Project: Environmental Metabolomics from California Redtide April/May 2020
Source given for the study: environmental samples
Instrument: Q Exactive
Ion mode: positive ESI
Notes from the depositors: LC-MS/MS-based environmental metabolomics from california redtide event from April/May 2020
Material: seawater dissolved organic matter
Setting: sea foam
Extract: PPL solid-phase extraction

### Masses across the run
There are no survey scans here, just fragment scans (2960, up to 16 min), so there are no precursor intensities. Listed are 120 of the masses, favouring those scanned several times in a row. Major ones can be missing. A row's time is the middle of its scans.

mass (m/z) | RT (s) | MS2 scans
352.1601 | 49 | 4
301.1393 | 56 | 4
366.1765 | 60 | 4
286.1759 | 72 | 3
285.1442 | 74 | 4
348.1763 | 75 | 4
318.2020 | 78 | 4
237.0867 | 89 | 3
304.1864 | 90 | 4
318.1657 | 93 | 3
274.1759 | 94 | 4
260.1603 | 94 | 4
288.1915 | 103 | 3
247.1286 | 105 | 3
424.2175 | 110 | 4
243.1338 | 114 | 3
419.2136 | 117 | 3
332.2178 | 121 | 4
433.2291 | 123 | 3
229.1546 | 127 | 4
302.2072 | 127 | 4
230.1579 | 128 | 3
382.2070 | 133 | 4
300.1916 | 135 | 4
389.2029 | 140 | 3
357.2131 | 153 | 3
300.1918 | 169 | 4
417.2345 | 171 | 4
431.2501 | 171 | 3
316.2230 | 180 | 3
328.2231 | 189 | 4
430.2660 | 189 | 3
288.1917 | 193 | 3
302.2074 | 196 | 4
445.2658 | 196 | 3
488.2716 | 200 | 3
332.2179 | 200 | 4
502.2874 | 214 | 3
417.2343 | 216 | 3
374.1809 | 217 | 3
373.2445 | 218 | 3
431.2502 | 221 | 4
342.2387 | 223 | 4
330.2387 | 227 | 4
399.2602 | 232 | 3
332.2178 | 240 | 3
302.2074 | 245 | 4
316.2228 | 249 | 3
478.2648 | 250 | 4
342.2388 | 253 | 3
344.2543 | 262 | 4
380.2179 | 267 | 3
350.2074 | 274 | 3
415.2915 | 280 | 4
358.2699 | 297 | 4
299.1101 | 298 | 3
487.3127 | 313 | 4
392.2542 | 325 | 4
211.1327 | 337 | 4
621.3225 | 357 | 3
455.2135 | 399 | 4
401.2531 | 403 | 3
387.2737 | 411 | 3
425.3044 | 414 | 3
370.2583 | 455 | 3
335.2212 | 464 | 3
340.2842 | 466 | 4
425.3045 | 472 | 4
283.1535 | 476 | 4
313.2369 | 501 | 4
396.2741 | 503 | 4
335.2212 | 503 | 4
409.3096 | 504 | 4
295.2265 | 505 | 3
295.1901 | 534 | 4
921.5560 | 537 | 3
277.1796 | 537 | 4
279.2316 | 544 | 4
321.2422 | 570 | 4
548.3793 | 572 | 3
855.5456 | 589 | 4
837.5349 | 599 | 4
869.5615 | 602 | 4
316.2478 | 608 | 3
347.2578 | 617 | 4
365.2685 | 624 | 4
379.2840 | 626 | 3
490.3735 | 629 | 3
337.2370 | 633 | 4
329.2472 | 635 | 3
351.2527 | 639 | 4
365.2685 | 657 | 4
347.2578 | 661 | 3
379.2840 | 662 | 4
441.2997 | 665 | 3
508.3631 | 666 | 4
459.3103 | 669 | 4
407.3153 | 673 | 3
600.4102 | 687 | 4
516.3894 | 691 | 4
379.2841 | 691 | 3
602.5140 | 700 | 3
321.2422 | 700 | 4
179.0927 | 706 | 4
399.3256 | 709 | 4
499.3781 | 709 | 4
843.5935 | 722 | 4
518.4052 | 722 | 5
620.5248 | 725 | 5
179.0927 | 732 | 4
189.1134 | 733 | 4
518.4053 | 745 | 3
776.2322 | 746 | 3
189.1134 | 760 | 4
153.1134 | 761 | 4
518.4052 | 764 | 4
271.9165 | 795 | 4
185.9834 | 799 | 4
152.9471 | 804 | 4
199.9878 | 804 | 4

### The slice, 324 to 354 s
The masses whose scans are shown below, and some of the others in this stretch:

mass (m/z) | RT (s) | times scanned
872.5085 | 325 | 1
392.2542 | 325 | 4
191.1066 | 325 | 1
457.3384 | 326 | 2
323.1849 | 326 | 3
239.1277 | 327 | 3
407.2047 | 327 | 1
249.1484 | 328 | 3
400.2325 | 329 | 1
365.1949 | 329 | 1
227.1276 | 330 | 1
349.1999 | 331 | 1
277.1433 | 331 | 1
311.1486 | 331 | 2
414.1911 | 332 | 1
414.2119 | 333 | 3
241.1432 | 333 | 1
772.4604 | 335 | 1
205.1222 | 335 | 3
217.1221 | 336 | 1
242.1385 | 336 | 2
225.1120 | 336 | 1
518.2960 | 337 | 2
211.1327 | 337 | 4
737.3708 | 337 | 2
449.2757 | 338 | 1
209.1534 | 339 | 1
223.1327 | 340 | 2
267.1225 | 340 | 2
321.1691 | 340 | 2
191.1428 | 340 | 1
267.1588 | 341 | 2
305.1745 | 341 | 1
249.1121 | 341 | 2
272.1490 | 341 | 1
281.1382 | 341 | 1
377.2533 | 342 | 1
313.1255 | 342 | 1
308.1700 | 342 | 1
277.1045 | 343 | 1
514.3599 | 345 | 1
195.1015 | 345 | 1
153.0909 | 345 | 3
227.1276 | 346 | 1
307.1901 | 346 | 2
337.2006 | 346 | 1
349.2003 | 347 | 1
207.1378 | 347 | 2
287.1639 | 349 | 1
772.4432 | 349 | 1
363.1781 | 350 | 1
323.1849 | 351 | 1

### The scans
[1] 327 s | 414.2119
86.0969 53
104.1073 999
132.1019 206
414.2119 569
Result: Fragments with one fitting formula: 132.1019 C6H14NO2+, 104.1073 C5H14NO+, 86.0969 C5H12N+. Possible markers: 104.1073 (choline). Tentative formulas, best first: C20H32NO8+, score 0.89.

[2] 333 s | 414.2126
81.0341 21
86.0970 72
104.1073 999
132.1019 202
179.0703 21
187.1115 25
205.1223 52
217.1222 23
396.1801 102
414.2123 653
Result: Fragments with one fitting formula: 132.1019 C6H14NO2+, 104.1073 C5H14NO+, 86.0970 C5H12N+. Possible markers: 104.1073 (choline). Tentative formulas, best first: C20H32NO8+, score 0.46; C21H36NO3S2+, score 0.25.

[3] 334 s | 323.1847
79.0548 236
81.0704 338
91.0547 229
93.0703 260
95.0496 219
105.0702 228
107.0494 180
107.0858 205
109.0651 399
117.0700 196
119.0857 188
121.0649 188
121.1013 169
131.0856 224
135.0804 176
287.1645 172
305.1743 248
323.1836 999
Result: Mass differences fit H2O to 305.1743, 2 H2O to 287.1645. Fragments with one fitting formula: 135.0804 C9H11O+, 121.0649 C8H9O+, 119.0857 C9H11+, 117.0700 C9H9+, 109.0651 C7H9O+, 107.0858 C8H11+, 107.0494 C7H7O+, 105.0702 C8H9+, 95.0496 C6H7O+, 93.0703 C7H9+, 91.0547 C7H7+, 81.0704 C6H9+, 79.0548 C6H7+. Possible markers: 91.0547 (benzyl or tropylium).

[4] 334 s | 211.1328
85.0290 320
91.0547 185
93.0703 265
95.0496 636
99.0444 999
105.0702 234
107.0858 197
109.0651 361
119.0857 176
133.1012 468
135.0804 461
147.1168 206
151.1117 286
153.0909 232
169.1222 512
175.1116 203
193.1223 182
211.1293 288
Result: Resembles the [M+H]+ spectrum of 7-methylidene-10-oxo-4-propan-2-ylundec-5-enoic acid (C=C(C=CC(CCC(=O)O)C(C)C)CCC(C)=O, m/z 253.1798); the precursor differs by -C3H6. Likely C12H18O3, observed as [M+H]+. Treat the relationship as a lead only.
Peak formulas, by exact mass: m/z 85.0290 C4H5O2+ loss of C8H14O; m/z 91.0547 C7H7+ loss of C5H12O3; m/z 93.0703 C7H9+ loss of C5H10O3; m/z 95.0496 C6H7O+ loss of C6H12O2; m/z 99.0444 C5H7O2+ loss of C7H12O; m/z 105.0702 C8H9+ loss of C4H10O3; m/z 107.0858 C8H11+ loss of C4H8O3; m/z 109.0651 C7H9O+ loss of C5H10O2; m/z 119.0857 C9H11+ loss of C3H8O3; m/z 135.0804 C9H11O+ loss of C3H8O2; m/z 151.1117 C10H15O+ loss of C2H4O2; m/z 153.0909 C9H13O2+ loss of C3H6O; m/z 175.1116 C12H15O+ loss of 2 H2O; m/z 193.1223 C12H17O2+ loss of H2O

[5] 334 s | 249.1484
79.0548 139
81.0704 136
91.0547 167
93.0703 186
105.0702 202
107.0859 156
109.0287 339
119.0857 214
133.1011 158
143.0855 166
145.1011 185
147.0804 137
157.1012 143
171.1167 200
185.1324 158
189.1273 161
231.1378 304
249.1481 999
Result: Ion C15H21O3+, likely [M+H]+ of C15H20O3; structure open.
Peak formulas, by exact mass: m/z 79.0548 C6H7+ loss of C9H14O3; m/z 81.0704 C6H9+ loss of C9H12O3; m/z 91.0547 C7H7+ loss of C8H14O3; m/z 93.0703 C7H9+ loss of C8H12O3; m/z 105.0702 C8H9+ loss of C7H12O3; m/z 107.0859 C8H11+ loss of C7H10O3; m/z 109.0287 C6H5O2+ loss of C9H16O; m/z 119.0857 C9H11+ loss of C6H10O3; m/z 143.0855 C11H11+ loss of C4H10O3; m/z 147.0804 C10H11O+ loss of C5H10O2; m/z 157.1012 C12H13+ loss of C3H8O3; m/z 171.1167 C13H15+ loss of C2H6O3; m/z 185.1324 C14H17+ loss of CH2O2 + H2O; m/z 189.1273 C13H17O+ loss of C2H4O2; m/z 231.1378 C15H19O2+ loss of H2O; m/z 249.1481 precursor

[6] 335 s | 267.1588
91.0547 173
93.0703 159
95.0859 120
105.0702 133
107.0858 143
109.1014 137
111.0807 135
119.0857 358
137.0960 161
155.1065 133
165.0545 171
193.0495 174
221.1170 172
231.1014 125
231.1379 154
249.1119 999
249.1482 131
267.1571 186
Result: The ion is C15H23O4+.
Peak formulas, by exact mass: m/z 91.0547 C7H7+ loss of C8H16O4; m/z 93.0703 C7H9+ loss of C8H14O4; m/z 95.0859 C7H11+ loss of C8H12O4; m/z 105.0702 C8H9+ loss of C7H14O4; m/z 107.0858 C8H11+ loss of C7H12O4; m/z 109.1014 C8H13+ loss of C7H10O4; m/z 111.0807 C7H11O+ loss of C8H12O3; m/z 119.0857 C9H11+ loss of C6H12O4; m/z 137.0960 C9H13O+ loss of C6H10O3; m/z 155.1065 C9H15O2+ loss of C6H8O2; m/z 165.0545 C9H9O3+ loss of C6H14O; m/z 221.1170 C13H17O3+ loss of C2H6O; m/z 231.1379 C15H19O2+ loss of 2 H2O; m/z 249.1482 C15H21O3+ loss of H2O; m/z 267.1571 precursor

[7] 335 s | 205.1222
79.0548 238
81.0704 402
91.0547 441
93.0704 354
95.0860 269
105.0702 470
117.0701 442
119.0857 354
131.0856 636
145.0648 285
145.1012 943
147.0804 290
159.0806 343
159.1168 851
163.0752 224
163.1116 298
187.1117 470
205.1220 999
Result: The ion is C13H17O2+.
Peak formulas, by exact mass: m/z 79.0548 C6H7+ loss of C7H10O2; m/z 81.0704 C6H9+ loss of C7H8O2; m/z 91.0547 C7H7+ loss of C6H10O2; m/z 93.0704 C7H9+ loss of C6H8O2; m/z 95.0860 C7H11+ loss of C6H6O2; m/z 105.0702 C8H9+ loss of C5H8O2; m/z 117.0701 C9H9+ loss of C4H8O2; m/z 119.0857 C9H11+ loss of C4H6O2; m/z 145.0648 C10H9O+ loss of C3H8O; m/z 147.0804 C10H11O+ loss of C3H6O; m/z 159.0806 C11H11O+ loss of C2H6O; m/z 159.1168 C12H15+ loss of CH2O2; m/z 163.0752 C10H11O2+ loss of C3H6; m/z 163.1116 C11H15O+ loss of C2H2O; m/z 187.1117 C13H15O+ loss of H2O; m/z 205.1220 precursor

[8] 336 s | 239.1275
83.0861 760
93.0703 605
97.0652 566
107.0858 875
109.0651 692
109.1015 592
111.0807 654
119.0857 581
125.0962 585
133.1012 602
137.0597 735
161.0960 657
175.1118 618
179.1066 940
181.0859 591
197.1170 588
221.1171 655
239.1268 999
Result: The ion is C13H19O4+.
Peak formulas, by exact mass: m/z 83.0861 C6H11+ loss of C7H8O4; m/z 93.0703 C7H9+ loss of C6H10O4; m/z 97.0652 C6H9O+ loss of C7H10O3; m/z 107.0858 C8H11+ loss of C5H8O4; m/z 109.0651 C7H9O+ loss of C6H10O3; m/z 109.1015 C8H13+ loss of C5H6O4; m/z 111.0807 C7H11O+ loss of C6H8O3; m/z 119.0857 C9H11+ loss of C4H8O4; m/z 125.0962 C8H13O+ loss of C5H6O3; m/z 137.0597 C8H9O2+ loss of C5H10O2; m/z 161.0960 C11H13O+ loss of C2H6O3; m/z 175.1118 C12H15O+ loss of CH2O2 + H2O; m/z 179.1066 C11H15O2+ loss of C2H4O2; m/z 181.0859 C10H13O3+ loss of C3H6O; m/z 197.1170 C11H17O3+ loss of C2H2O; m/z 221.1171 C13H17O3+ loss of H2O; m/z 239.1268 precursor

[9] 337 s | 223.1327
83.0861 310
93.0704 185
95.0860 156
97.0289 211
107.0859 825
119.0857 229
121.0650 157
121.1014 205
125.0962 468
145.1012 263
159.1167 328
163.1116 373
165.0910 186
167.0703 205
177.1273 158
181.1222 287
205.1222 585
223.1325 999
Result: The ion is C13H19O3+.
Peak formulas, by exact mass: m/z 83.0861 C6H11+ loss of C7H8O3; m/z 93.0704 C7H9+ loss of C6H10O3; m/z 95.0860 C7H11+ loss of C6H8O3; m/z 97.0289 C5H5O2+ loss of C8H14O; m/z 107.0859 C8H11+ loss of C5H8O3; m/z 119.0857 C9H11+ loss of C4H8O3; m/z 121.0650 C8H9O+ loss of C5H10O2; m/z 125.0962 C8H13O+ loss of C5H6O2; m/z 159.1167 C12H15+ loss of CH2O2 + H2O; m/z 163.1116 C11H15O+ loss of C2H4O2; m/z 165.0910 C10H13O2+ loss of C3H6O; m/z 167.0703 C9H11O3+ loss of C4H8; m/z 177.1273 C12H17O+ loss of CH2O2; m/z 181.1222 C11H17O2+ loss of C2H2O; m/z 205.1222 C13H17O2+ loss of H2O; m/z 223.1325 precursor

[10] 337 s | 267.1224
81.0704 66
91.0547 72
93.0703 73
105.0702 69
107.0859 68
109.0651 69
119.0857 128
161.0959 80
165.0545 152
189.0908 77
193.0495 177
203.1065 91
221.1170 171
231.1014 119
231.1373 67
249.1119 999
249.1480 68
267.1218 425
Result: The ion is C14H19O5+.
Peak formulas, by exact mass: m/z 81.0704 C6H9+ loss of C8H10O5; m/z 91.0547 C7H7+ loss of C7H12O5; m/z 93.0703 C7H9+ loss of C7H10O5; m/z 105.0702 C8H9+ loss of C6H10O5; m/z 107.0859 C8H11+ loss of C6H8O5; m/z 109.0651 C7H9O+ loss of C7H10O4; m/z 119.0857 C9H11+ loss of C5H8O5; m/z 161.0959 C11H13O+ loss of C3H6O4; m/z 165.0545 C9H9O3+ loss of C5H10O2; m/z 189.0908 C12H13O2+ loss of C2H6O3; m/z 193.0495 C10H9O4+ loss of C4H10O; m/z 203.1065 C13H15O2+ loss of CH2O2 + H2O; m/z 221.1170 C13H17O3+ loss of CH2O2; m/z 231.1014 C14H15O3+ loss of 2 H2O; m/z 249.1119 C14H17O4+ loss of H2O; m/z 267.1218 precursor

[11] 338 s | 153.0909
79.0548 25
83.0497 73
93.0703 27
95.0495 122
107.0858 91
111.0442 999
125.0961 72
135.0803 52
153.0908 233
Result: Level 3: related to the [M+H]+ ion of 2-Methyl-5-(prop-1-en-2-yl)cyclohex-3-enone, C=C(C)C1C=CC(C)C(=O)C1, with +O -CH2 (+1.9793 Da). Ion C9H13O2+, neutral C9H12O2. The scaffold is a hypothesis.
Peak formulas, by exact mass: m/z 83.0497 C5H7O+ loss of C4H6O; m/z 93.0703 C7H9+ loss of C2H4O2; m/z 95.0495 C6H7O+ loss of C3H6O; m/z 107.0858 C8H11+ loss of CH2O2; m/z 111.0442 C6H7O2+ loss of C3H6; m/z 125.0961 C8H13O+ loss of CO; m/z 135.0803 C9H11O+ loss of H2O; m/z 153.0908 precursor

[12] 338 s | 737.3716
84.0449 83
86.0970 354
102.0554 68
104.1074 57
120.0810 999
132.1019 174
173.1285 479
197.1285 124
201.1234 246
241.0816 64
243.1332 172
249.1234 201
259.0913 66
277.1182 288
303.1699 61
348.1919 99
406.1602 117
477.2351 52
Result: Ion C34H53N6O12+, likely [M+H]+ of C34H52N6O12; structure open.
Peak formulas, by exact mass: m/z 84.0449 C4H6NO+; m/z 86.0970 C5H12N+; m/z 102.0554 C4H8NO2+; m/z 104.1074 C5H14NO+; m/z 120.0810 C8H10N+; m/z 132.1019 C6H14NO2+; m/z 173.1285 C8H17N2O2+; m/z 197.1285 C10H17N2O2+; m/z 201.1234 C9H17N2O3+; m/z 241.0816 C10H13N2O5+; m/z 249.1234 C13H17N2O3+; m/z 277.1182 C14H17N2O4+; m/z 303.1699 C17H23N2O3+; m/z 348.1919 C18H26N3O4+

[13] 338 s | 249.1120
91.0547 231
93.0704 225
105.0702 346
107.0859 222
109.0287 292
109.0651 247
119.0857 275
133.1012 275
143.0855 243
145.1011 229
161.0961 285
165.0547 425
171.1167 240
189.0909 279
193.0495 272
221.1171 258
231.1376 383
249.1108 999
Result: Mass differences fit CO to 221.1171, C4H8 to 193.0495, C2H4O2 to 189.0909. Fragments with one fitting formula: 171.1167 C13H15+, 143.0855 C11H11+, 119.0857 C9H11+, 109.0651 C7H9O+, 109.0287 C6H5O2+, 107.0859 C8H11+, 105.0702 C8H9+, 93.0704 C7H9+, 91.0547 C7H7+. Possible markers: 91.0547 (benzyl or tropylium).

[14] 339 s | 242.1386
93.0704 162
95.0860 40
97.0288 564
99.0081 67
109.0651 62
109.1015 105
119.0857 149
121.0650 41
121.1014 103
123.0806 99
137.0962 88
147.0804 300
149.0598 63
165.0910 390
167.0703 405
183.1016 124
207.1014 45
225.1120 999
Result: The ion is C12H20NO4+.
Peak formulas, by exact mass: m/z 93.0704 C7H9+ loss of C5H11NO4; m/z 95.0860 C7H11+ loss of C5H9NO4; m/z 97.0288 C5H5O2+ loss of C7H15NO2; m/z 99.0081 C4H3O3+ loss of C8H17NO; m/z 109.0651 C7H9O+ loss of C5H11NO3; m/z 109.1015 C8H13+ loss of C4H7NO4; m/z 119.0857 C9H11+ loss of C3H9NO4; m/z 121.0650 C8H9O+ loss of C4H11NO3; m/z 137.0962 C9H13O+ loss of C3H7NO3; m/z 147.0804 C10H11O+; m/z 149.0598 C9H9O2+; m/z 165.0910 C10H13O2+ loss of C2H7NO2; m/z 167.0703 C9H11O3+ loss of C3H9NO; m/z 183.1016 C10H15O3+ loss of C2H5NO; m/z 207.1014 C12H15O3+ loss of H2O + NH3; m/z 225.1120 C12H17O4+ loss of NH3

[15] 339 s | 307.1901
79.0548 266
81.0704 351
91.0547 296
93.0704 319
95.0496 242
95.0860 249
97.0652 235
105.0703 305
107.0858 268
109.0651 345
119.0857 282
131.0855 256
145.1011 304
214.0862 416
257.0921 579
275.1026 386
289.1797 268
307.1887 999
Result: Mass differences fit H2O to 289.1797. Fragments with one fitting formula: 119.0857 C9H11+, 109.0651 C7H9O+, 107.0858 C8H11+, 105.0703 C8H9+, 97.0652 C6H9O+, 95.0860 C7H11+, 95.0496 C6H7O+, 93.0704 C7H9+, 91.0547 C7H7+, 81.0704 C6H9+, 79.0548 C6H7+. Possible markers: 91.0547 (benzyl or tropylium).

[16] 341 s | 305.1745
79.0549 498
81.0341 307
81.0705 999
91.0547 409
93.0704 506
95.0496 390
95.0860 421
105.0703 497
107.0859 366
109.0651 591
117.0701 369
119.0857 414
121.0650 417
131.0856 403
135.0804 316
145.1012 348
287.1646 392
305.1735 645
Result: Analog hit: 4-Androsten-11beta-ol-3,17-dione | CC12CC(O)C3C(CCC4=CC(=O)CCC43C)C1CCC2=O | [M+H]+ | delta +1.9793 | +O -CH2. Ion C18H25O4+, neutral C18H24O4. Treat the relationship as a lead only.
Peak formulas, by exact mass: m/z 79.0549 C6H7+; m/z 81.0341 C5H5O+; m/z 81.0705 C6H9+; m/z 91.0547 C7H7+; m/z 93.0704 C7H9+; m/z 95.0496 C6H7O+; m/z 95.0860 C7H11+; m/z 105.0703 C8H9+; m/z 107.0859 C8H11+ loss of C10H14O4; m/z 109.0651 C7H9O+ loss of C11H16O3; m/z 117.0701 C9H9+ loss of C9H16O4; m/z 119.0857 C9H11+ loss of C9H14O4; m/z 121.0650 C8H9O+ loss of C10H16O3; m/z 135.0804 C9H11O+ loss of C9H14O3; m/z 305.1735 precursor

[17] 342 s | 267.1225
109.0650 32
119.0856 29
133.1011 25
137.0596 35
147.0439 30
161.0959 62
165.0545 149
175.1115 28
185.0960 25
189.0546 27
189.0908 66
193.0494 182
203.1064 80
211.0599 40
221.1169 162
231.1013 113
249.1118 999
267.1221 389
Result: Ion C14H19O5+, likely [M+H]+ of C14H18O5; structure open.
Peak formulas, by exact mass: m/z 161.0959 C11H13O+ loss of C3H6O4; m/z 165.0545 C9H9O3+ loss of C5H10O2; m/z 189.0908 C12H13O2+ loss of C2H6O3; m/z 193.0494 C10H9O4+ loss of C4H10O; m/z 203.1064 C13H15O2+ loss of CH2O2 + H2O; m/z 211.0599 C10H11O5+ loss of C4H8; m/z 221.1169 C13H17O3+ loss of CH2O2; m/z 231.1013 C14H15O3+ loss of 2 H2O; m/z 249.1118 C14H17O4+ loss of H2O; m/z 267.1221 precursor

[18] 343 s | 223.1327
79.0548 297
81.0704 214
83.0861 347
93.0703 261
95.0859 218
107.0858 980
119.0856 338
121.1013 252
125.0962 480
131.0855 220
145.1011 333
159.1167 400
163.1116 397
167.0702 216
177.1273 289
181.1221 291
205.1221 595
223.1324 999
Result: The ion is C13H19O3+.
Peak formulas, by exact mass: m/z 79.0548 C6H7+ loss of C7H12O3; m/z 81.0704 C6H9+ loss of C7H10O3; m/z 83.0861 C6H11+ loss of C7H8O3; m/z 93.0703 C7H9+ loss of C6H10O3; m/z 95.0859 C7H11+ loss of C6H8O3; m/z 107.0858 C8H11+ loss of C5H8O3; m/z 119.0856 C9H11+ loss of C4H8O3; m/z 125.0962 C8H13O+ loss of C5H6O2; m/z 159.1167 C12H15+ loss of CH2O2 + H2O; m/z 163.1116 C11H15O+ loss of C2H4O2; m/z 167.0702 C9H11O3+ loss of C4H8; m/z 177.1273 C12H17O+ loss of CH2O2; m/z 181.1221 C11H17O2+ loss of C2H2O; m/z 205.1221 C13H17O2+ loss of H2O; m/z 223.1324 precursor

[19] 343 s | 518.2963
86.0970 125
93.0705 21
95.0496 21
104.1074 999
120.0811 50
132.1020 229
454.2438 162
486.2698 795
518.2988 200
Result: Mass differences fit CH4O to 486.2698. Tentative formulas, best first: C25H44NO10+, score 0.57; C26H48NO5S2+, score 0.18. Under C25H44NO10+: fragment formulas: 486.2698 C24H40NO9+, 454.2438 C23H36NO8+.

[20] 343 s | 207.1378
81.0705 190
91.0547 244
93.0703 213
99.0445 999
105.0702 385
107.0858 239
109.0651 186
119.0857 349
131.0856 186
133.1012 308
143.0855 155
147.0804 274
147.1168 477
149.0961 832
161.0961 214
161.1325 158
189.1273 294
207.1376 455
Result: The ion is C13H19O2+.
Peak formulas, by exact mass: m/z 81.0705 C6H9+ loss of C7H10O2; m/z 91.0547 C7H7+ loss of C6H12O2; m/z 93.0703 C7H9+ loss of C6H10O2; m/z 99.0445 C5H7O2+ loss of C8H12; m/z 105.0702 C8H9+ loss of C5H10O2; m/z 107.0858 C8H11+ loss of C5H8O2; m/z 109.0651 C7H9O+ loss of C6H10O; m/z 119.0857 C9H11+ loss of C4H8O2; m/z 143.0855 C11H11+; m/z 147.0804 C10H11O+ loss of C3H8O; m/z 149.0961 C10H13O+ loss of C3H6O; m/z 161.0961 C11H13O+ loss of C2H6O; m/z 161.1325 C12H17+ loss of CH2O2; m/z 189.1273 C13H17O+ loss of H2O; m/z 207.1376 precursor

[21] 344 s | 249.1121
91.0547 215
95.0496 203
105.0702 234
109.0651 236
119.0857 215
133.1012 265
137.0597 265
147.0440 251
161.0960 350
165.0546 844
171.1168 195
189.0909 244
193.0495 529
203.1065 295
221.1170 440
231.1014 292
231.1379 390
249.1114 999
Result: Elutes with scan 17, and the two masses fit one molecule, C14H18O5, as [M+H]+ there and [M+H-H2O]+ here. So this ion is probably C14H17O4+.
Peak formulas, by exact mass: m/z 91.0547 C7H7+ loss of C7H10O4; m/z 95.0496 C6H7O+ loss of C8H10O3; m/z 105.0702 C8H9+ loss of C6H8O4; m/z 109.0651 C7H9O+ loss of C7H8O3; m/z 119.0857 C9H11+ loss of C5H6O4; m/z 137.0597 C8H9O2+ loss of C6H8O2; m/z 147.0440 C9H7O2+ loss of C5H10O2; m/z 161.0960 C11H13O+ loss of C3H4O3; m/z 165.0546 C9H9O3+ loss of C5H8O; m/z 171.1168 C13H15+ loss of CH2O4; m/z 189.0909 C12H13O2+ loss of C2H4O2; m/z 193.0495 C10H9O4+ loss of C4H8; m/z 203.1065 C13H15O2+ loss of CH2O2; m/z 221.1170 C13H17O3+ loss of CO; m/z 231.1014 C14H15O3+ loss of H2O; m/z 249.1114 precursor

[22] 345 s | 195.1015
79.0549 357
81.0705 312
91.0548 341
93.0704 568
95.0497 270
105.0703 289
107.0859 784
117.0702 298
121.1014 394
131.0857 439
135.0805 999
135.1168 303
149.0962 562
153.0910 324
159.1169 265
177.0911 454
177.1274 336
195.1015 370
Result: The ion is C11H15O3+.
Peak formulas, by exact mass: m/z 79.0549 C6H7+ loss of C5H8O3; m/z 81.0705 C6H9+ loss of C5H6O3; m/z 91.0548 C7H7+ loss of C4H8O3; m/z 93.0704 C7H9+ loss of C4H6O3; m/z 95.0497 C6H7O+ loss of C5H8O2; m/z 105.0703 C8H9+ loss of C3H6O3; m/z 107.0859 C8H11+ loss of C3H4O3; m/z 117.0702 C9H9+ loss of C2H6O3; m/z 135.0805 C9H11O+ loss of C2H4O2; m/z 149.0962 C10H13O+ loss of CH2O2; m/z 153.0910 C9H13O2+ loss of C2H2O; m/z 177.0911 C11H13O2+ loss of H2O; m/z 195.1015 precursor

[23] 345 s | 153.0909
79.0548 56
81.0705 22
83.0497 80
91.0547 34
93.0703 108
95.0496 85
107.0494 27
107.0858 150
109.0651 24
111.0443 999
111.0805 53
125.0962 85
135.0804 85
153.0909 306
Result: Level 3: related to the [M+H]+ ion of 2-Methyl-5-(prop-1-en-2-yl)cyclohex-3-enone, C=C(C)C1C=CC(C)C(=O)C1, with +O -CH2 (+1.9793 Da). That gives C9H12O2 ([M+H]+). Treat the relationship as a lead only.
Peak formulas, by exact mass: m/z 81.0705 C6H9+ loss of C3H4O2; m/z 83.0497 C5H7O+ loss of C4H6O; m/z 91.0547 C7H7+ loss of C2H6O2; m/z 93.0703 C7H9+ loss of C2H4O2; m/z 95.0496 C6H7O+ loss of C3H6O; m/z 107.0494 C7H7O+ loss of C2H6O; m/z 107.0858 C8H11+ loss of CH2O2; m/z 109.0651 C7H9O+ loss of C2H4O; m/z 111.0443 C6H7O2+ loss of C3H6; m/z 111.0805 C7H11O+ loss of C2H2O; m/z 125.0962 C8H13O+ loss of CO; m/z 135.0804 C9H11O+ loss of H2O; m/z 153.0909 precursor

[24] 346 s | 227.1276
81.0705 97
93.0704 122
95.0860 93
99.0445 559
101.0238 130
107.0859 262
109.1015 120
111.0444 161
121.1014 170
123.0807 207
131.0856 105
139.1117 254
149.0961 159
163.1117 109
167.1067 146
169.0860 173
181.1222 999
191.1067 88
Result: Ion C12H19O4+, likely [M+H]+ of C12H18O4; structure open.
Peak formulas, by exact mass: m/z 81.0705 C6H9+ loss of C6H10O4; m/z 93.0704 C7H9+ loss of C5H10O4; m/z 95.0860 C7H11+ loss of C5H8O4; m/z 99.0445 C5H7O2+ loss of C7H12O2; m/z 101.0238 C4H5O3+ loss of C8H14O; m/z 107.0859 C8H11+ loss of C4H8O4; m/z 109.1015 C8H13+ loss of C4H6O4; m/z 111.0444 C6H7O2+ loss of C6H12O2; m/z 139.1117 C9H15O+ loss of C3H4O3; m/z 149.0961 C10H13O+ loss of C2H6O3; m/z 163.1117 C11H15O+ loss of CH2O2 + H2O; m/z 167.1067 C10H15O2+ loss of C2H4O2; m/z 169.0860 C9H13O3+ loss of C3H6O; m/z 181.1222 C11H17O2+ loss of CH2O2; m/z 191.1067 C12H15O2+ loss of 2 H2O

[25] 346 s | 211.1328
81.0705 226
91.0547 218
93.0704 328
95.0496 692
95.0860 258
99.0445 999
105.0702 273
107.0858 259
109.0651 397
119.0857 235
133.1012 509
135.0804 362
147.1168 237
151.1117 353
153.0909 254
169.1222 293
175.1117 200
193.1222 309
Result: Mass differences fit H2O to 193.1222, 2 H2O to 175.1117, C2H2O to 169.1222, C2H4O2 to 151.1117. Fragments with one fitting formula: 169.1222 C10H17O2+, 151.1117 C10H15O+, 135.0804 C9H11O+, 119.0857 C9H11+, 109.0651 C7H9O+, 107.0858 C8H11+, 105.0702 C8H9+, 99.0445 C5H7O2+, 95.0860 C7H11+, 95.0496 C6H7O+, 93.0704 C7H9+, 91.0547 C7H7+, 81.0705 C6H9+. Possible markers: 91.0547 (benzyl or tropylium).

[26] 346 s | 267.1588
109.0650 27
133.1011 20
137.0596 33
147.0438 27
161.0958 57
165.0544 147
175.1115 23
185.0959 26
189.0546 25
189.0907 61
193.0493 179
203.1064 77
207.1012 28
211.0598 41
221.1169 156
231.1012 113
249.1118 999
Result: The ion is C15H23O4+. This scan alone may not settle the call. Much of the strong signal is not assigned to this ion.

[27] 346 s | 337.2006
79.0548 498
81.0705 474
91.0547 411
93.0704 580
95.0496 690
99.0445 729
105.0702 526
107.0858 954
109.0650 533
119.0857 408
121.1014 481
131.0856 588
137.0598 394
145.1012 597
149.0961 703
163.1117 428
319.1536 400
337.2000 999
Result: The ion is C19H29O5+.
Peak formulas, by exact mass: m/z 79.0548 C6H7+; m/z 81.0705 C6H9+; m/z 91.0547 C7H7+; m/z 93.0704 C7H9+; m/z 95.0496 C6H7O+; m/z 99.0445 C5H7O2+; m/z 105.0702 C8H9+; m/z 107.0858 C8H11+; m/z 109.0650 C7H9O+; m/z 119.0857 C9H11+; m/z 137.0598 C8H9O2+; m/z 149.0961 C10H13O+ loss of C9H16O4; m/z 163.1117 C11H15O+ loss of C8H14O4; m/z 337.2000 precursor

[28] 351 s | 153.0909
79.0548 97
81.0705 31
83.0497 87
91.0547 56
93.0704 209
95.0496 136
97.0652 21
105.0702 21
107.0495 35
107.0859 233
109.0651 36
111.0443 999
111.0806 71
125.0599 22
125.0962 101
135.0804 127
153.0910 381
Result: The ion is C9H13O2+.
Peak formulas, by exact mass: m/z 79.0548 C6H7+ loss of C3H6O2; m/z 83.0497 C5H7O+ loss of C4H6O; m/z 91.0547 C7H7+ loss of C2H6O2; m/z 93.0704 C7H9+ loss of C2H4O2; m/z 95.0496 C6H7O+ loss of C3H6O; m/z 107.0859 C8H11+ loss of CH2O2; m/z 111.0443 C6H7O2+ loss of C3H6; m/z 111.0806 C7H11O+ loss of C2H2O; m/z 125.0962 C8H13O+ loss of CO; m/z 135.0804 C9H11O+ loss of H2O; m/z 153.0910 precursor

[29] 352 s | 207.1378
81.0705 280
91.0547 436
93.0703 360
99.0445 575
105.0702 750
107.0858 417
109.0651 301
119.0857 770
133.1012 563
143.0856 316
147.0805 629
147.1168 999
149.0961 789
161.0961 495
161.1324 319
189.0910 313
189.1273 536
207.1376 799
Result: The ion is C13H19O2+.
Peak formulas, by exact mass: m/z 81.0705 C6H9+ loss of C7H10O2; m/z 91.0547 C7H7+ loss of C6H12O2; m/z 93.0703 C7H9+ loss of C6H10O2; m/z 99.0445 C5H7O2+ loss of C8H12; m/z 105.0702 C8H9+ loss of C5H10O2; m/z 107.0858 C8H11+ loss of C5H8O2; m/z 109.0651 C7H9O+ loss of C6H10O; m/z 119.0857 C9H11+ loss of C4H8O2; m/z 143.0856 C11H11+; m/z 147.0805 C10H11O+ loss of C3H8O; m/z 149.0961 C10H13O+ loss of C3H6O; m/z 161.0961 C11H13O+ loss of C2H6O; m/z 161.1324 C12H17+ loss of CH2O2; m/z 189.1273 C13H17O+ loss of H2O; m/z 207.1376 precursor

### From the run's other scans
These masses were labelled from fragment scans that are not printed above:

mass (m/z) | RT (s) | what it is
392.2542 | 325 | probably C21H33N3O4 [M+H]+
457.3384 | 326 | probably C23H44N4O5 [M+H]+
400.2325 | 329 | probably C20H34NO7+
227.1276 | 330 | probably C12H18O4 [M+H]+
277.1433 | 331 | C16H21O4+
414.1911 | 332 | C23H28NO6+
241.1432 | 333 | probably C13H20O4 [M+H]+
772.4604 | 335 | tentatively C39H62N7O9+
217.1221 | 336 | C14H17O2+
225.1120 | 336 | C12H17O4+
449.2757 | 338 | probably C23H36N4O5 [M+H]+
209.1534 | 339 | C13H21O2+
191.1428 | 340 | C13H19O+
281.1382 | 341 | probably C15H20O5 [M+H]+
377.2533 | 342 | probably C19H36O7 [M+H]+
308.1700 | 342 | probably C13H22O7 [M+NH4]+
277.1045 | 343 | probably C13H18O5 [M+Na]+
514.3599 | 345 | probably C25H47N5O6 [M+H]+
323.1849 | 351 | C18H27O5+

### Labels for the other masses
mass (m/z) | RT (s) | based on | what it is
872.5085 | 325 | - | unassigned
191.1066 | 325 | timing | probably [M+H-2H2O]+ of the molecule that gives 227.1276 (C12H18O4)
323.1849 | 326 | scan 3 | unassigned
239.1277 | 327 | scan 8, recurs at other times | C13H19O4+ (perhaps background, or a peak's tail)
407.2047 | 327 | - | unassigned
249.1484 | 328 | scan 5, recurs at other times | probably C15H20O3 [M+H]+ (perhaps background, or a peak's tail)
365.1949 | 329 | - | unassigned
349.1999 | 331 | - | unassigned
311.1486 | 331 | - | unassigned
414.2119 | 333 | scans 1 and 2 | unassigned
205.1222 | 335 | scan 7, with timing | probably [M+H-2H2O]+ of the molecule that gives 241.1432 (C13H20O4)
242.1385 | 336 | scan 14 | C12H20NO4+
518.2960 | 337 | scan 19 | unassigned
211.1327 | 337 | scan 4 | probably C12H18O3 [M+H]+
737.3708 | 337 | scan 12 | probably C34H52N6O12 [M+H]+
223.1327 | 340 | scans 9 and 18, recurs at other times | C13H19O3+ (perhaps background, or a peak's tail)
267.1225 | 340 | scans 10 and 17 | probably C14H18O5 [M+H]+
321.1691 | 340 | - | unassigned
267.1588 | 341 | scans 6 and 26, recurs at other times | C15H23O4+ (perhaps background, or a peak's tail)
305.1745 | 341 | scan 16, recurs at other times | probably C18H24O4 [M+H]+ (perhaps background, or a peak's tail)
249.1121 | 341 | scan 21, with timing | probably [M+H-H2O]+ of the molecule that gives 267.1225 (C14H18O5)
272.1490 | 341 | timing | probably [M+NH4]+ of the molecule that gives 277.1045 (C13H18O5)
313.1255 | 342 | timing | probably [M+Na]+ of the molecule that gives 308.1700 (C13H22O7)
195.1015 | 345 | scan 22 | C11H15O3+
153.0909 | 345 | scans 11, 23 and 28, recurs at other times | probably C9H12O2 [M+H]+ (perhaps background, or a peak's tail)
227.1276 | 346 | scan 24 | probably C12H18O4 [M+H]+
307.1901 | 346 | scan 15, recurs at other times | unassigned (perhaps background, or a peak's tail)
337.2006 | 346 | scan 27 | C19H29O5+
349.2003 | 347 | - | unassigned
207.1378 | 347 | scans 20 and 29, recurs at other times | C13H19O2+ (perhaps background, or a peak's tail)
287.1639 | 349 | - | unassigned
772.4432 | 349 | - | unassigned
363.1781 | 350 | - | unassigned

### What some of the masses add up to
- At 330 s, 2 masses probably come from one molecule, C12H18O4: 227.1276 [M+H]+ and 191.1066 [M+H-2H2O]+.
- At 333 s, 2 masses probably come from one molecule, C13H20O4: 241.1432 [M+H]+ and 205.1222 [M+H-2H2O]+.
- At 340 s, 2 masses probably come from one molecule, C14H18O5: 267.1225 [M+H]+ and 249.1121 [M+H-H2O]+.
- At 342 s, 2 masses probably come from one molecule, C13H22O7: 308.1700 [M+NH4]+ and 313.1255 [M+Na]+.
- At 343 s, 2 masses probably come from one molecule, C13H18O5: 277.1045 [M+Na]+ and 272.1490 [M+NH4]+.